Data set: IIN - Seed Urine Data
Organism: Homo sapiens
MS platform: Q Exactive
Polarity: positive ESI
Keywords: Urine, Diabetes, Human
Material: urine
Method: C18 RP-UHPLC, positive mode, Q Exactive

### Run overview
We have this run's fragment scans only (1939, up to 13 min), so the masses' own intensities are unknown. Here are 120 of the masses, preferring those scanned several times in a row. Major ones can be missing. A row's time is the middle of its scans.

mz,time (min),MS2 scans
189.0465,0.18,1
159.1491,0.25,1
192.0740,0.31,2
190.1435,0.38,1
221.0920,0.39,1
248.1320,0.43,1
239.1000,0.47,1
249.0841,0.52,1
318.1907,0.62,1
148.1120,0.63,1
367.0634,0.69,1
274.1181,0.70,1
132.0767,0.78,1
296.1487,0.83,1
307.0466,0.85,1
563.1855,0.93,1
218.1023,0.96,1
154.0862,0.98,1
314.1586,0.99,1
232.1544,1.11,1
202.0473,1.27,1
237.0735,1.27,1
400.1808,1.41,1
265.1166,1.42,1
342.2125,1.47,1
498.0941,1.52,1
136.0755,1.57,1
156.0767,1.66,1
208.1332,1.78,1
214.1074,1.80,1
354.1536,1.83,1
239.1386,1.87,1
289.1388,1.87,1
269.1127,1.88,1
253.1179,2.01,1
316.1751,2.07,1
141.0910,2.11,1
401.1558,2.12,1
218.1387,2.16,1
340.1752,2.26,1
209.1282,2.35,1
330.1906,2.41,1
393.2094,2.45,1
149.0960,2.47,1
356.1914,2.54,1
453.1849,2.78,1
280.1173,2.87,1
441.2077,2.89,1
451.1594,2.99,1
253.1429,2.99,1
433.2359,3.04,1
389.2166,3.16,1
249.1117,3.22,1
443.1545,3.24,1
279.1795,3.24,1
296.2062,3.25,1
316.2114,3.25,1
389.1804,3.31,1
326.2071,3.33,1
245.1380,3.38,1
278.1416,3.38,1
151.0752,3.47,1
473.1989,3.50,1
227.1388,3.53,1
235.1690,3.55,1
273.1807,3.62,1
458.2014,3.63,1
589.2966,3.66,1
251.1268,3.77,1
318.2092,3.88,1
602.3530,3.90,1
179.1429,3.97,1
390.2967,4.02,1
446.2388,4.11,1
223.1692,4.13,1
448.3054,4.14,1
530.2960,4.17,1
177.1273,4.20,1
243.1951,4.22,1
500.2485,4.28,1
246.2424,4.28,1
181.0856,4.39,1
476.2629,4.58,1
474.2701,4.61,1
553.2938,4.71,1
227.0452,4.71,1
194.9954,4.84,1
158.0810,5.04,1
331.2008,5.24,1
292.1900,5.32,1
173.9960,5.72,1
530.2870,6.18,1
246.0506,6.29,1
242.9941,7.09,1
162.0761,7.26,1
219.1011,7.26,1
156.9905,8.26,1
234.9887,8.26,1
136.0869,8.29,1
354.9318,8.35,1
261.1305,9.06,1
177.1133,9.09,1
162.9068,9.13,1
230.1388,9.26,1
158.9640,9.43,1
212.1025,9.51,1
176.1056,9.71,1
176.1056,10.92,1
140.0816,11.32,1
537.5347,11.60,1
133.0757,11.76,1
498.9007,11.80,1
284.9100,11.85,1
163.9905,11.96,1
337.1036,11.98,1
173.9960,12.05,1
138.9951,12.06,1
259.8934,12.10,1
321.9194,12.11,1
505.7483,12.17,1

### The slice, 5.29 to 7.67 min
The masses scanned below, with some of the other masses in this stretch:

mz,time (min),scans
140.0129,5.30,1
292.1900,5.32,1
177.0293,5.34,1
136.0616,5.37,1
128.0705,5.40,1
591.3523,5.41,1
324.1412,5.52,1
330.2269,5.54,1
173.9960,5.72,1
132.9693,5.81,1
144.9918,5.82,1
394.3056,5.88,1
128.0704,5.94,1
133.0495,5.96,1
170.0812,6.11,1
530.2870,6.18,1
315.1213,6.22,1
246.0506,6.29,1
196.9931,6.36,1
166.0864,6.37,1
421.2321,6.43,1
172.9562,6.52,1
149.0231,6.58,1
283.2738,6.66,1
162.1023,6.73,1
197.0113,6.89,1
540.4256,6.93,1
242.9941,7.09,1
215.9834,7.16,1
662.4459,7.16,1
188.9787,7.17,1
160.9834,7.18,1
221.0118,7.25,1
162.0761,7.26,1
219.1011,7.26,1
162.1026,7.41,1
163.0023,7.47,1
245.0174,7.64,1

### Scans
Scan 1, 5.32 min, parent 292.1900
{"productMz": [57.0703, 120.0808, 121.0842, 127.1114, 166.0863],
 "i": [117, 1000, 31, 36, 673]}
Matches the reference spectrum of Phe-C8:0. Formula C17H25NO3, ion [M+H]+, structure CCCCCCCC(=O)NC(Cc1ccccc1)C(=O)O.
Fragment ions: 166.0863: C9H12NO2+ from *NC(Cc1ccccc1)C(=O)O; 127.1114: C8H15O+ from *C(=O)CCCCCCC; 120.0808: C8H10N+ phenylalanine immonium; 57.0703: C4H9+ from *CCCC

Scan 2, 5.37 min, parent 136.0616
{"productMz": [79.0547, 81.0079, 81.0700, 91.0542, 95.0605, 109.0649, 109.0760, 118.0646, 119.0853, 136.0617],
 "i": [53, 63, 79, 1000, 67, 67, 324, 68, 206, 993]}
Tentative composition C5H6N5+.

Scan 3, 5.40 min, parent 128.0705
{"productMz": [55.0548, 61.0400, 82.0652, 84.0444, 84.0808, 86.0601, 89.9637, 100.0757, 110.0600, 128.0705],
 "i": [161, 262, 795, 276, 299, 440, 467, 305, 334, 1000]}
Ion formula C6H10NO2+; adduct and structure open. Confidence 1.00.
Fragment ions: 128.0705: C6H10NO2+ (precursor); 110.0600: C6H8NO+ loss of H2O; 100.0757: C5H10NO+ loss of CO; 86.0601: C4H8NO+ loss of C2H2O; 84.0808: C5H10N+ loss of CO2; 84.0444: C4H6NO+ loss of C2H4O; 82.0652: C5H8N+ loss of CH2O2; 55.0548: C4H7+ loss of C2H3NO2

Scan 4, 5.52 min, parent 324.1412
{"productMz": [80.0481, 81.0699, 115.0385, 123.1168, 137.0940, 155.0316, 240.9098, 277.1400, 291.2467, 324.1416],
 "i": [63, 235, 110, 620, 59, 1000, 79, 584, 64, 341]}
Ion C14H23NNaO6+, likely [M+Na]+ of C14H23NO6; structure open. Confidence 0.95. Likely class: Fatty Acyls.
Fragment ions: 324.1416: C14H23NNaO6+ (precursor); 155.0316: C5H8NaO4+; 137.0940: C7H14NaO+; 123.1168: C9H15+; 115.0385: C5H7O3+; 81.0699: C6H9+

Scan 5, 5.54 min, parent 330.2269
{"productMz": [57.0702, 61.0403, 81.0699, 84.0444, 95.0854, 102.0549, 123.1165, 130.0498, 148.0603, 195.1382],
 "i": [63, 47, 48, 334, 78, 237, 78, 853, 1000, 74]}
C17H31NO5, seen as [M+H]+. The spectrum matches glutamate dodecanoic acid, CCCCCCCCCCCC(=O)NC(CCC(=O)O)C(=O)O (MSI level 2). The spectrum does not place double bonds or branches.
Fragment ions: 148.0603: C5H10NO4+; 130.0498: C5H8NO3+; 123.1165: C9H15+; 102.0549: C4H8NO2+; 95.0854: C7H11+; 84.0444: C4H6NO+; 81.0699: C6H9+; 57.0702: C4H9+

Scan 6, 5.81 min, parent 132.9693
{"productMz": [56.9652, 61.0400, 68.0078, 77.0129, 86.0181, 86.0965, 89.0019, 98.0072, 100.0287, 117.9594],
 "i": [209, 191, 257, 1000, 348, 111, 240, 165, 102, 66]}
Unknown.

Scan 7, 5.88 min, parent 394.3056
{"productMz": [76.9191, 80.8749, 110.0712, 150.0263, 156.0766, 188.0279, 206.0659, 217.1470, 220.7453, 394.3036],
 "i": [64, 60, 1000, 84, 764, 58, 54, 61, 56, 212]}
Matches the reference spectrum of C16:0 N-Acyl Histidine. Formula C22H39N3O3, ion [M+H]+, structure CCCCCCCCCCCCCCCC(=O)NC(Cc1c[nH]cn1)C(=O)O. Chain isomers are possible.
Fragment ions: 394.3036: C22H40N3O3+ (precursor); 156.0766: C6H10N3O2+; 110.0712: C5H8N3+

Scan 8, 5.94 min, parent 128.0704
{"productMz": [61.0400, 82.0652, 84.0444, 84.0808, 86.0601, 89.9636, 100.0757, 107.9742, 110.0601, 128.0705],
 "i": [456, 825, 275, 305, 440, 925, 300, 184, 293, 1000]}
Ion formula C6H10NO2+; adduct and structure open. This ion alone may not settle the call. Confidence 0.98.
Fragment ions: 128.0705: C6H10NO2+ (precursor); 110.0601: C6H8NO+ loss of H2O; 100.0757: C5H10NO+ loss of CO; 86.0601: C4H8NO+ loss of C2H2O; 84.0808: C5H10N+ loss of CO2; 84.0444: C4H6NO+ loss of C2H4O; 82.0652: C5H8N+ loss of CH2O2

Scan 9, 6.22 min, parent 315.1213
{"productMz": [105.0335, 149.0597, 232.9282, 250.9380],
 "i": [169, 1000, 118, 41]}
[M+H]+ of C18H18O5; best candidate, uncertain: Diethylene glycol dibenzoate, O=C(OCCOCCOC(=O)c1ccccc1)c1ccccc1. Confidence 0.62.
Ranked candidates for C18H18O5 [M+H]+: Diethylene glycol dibenzoate, O=C(OCCOCCOC(=O)c1ccccc1)c1ccccc1 (62%); not listed (38%)
Fragment ions: 149.0597: C9H9O2+; 105.0335: C7H5O+

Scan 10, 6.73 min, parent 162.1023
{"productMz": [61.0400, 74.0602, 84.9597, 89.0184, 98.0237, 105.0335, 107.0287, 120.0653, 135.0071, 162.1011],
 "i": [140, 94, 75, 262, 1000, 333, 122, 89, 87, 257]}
Unassigned.

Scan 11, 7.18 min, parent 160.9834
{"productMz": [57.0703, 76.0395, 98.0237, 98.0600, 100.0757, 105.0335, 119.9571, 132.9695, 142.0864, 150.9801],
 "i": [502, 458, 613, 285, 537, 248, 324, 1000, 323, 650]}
No annotation.

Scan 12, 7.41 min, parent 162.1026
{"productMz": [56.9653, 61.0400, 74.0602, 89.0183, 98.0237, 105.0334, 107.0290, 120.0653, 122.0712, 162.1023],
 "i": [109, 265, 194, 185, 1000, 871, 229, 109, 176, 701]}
Tentative composition C9H12N3+. The call may need more than this one scan. Some main peaks are unassigned, so the spectrum may be mixed.

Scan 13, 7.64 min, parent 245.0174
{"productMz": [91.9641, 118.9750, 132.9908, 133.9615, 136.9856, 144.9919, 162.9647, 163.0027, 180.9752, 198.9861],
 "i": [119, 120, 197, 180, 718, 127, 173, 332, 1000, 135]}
Reads as inorganic or metal-containing ion. Confidence 0.80.

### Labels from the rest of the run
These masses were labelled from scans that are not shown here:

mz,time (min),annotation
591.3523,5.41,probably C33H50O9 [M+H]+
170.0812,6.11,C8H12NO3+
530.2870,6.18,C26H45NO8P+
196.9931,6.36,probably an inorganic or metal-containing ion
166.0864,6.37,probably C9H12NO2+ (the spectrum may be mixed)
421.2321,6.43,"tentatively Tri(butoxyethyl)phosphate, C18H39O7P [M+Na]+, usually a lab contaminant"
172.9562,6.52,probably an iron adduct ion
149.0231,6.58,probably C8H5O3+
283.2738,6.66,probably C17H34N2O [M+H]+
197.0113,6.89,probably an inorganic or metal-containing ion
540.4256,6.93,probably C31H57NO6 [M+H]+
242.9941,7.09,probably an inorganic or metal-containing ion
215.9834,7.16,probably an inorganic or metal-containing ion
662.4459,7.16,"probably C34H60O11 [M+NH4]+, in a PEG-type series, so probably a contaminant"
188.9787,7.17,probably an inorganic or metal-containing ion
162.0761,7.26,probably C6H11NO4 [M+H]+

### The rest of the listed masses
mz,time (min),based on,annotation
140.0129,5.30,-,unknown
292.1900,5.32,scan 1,"putatively Phe-C8:0, C17H25NO3 [M+H]+"
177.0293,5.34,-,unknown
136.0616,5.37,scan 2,tentatively C5H6N5+
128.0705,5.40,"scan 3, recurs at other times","C6H10NO2+ (perhaps background, or a peak's tail)"
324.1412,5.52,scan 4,probably C14H23NO6 [M+Na]+
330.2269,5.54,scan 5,"putatively glutamate dodecanoic acid or an isomer, C17H31NO5 [M+H]+"
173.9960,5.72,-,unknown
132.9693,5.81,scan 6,unknown
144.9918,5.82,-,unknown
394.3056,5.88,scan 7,"putatively C16:0 N-Acyl Histidine or an isomer, C22H39N3O3 [M+H]+"
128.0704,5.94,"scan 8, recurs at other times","probably C6H10NO2+ (perhaps background, or a peak's tail)"
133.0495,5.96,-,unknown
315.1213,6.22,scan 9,"tentatively Diethylene glycol dibenzoate, C18H18O5 [M+H]+, usually a lab contaminant"
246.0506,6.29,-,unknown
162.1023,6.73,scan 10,unknown
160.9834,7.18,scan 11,unknown
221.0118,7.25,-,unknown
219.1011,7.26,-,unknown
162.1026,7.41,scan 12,tentatively C9H12N3+ (the spectrum may be mixed)
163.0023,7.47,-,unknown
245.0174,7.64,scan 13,probably an inorganic or metal-containing ion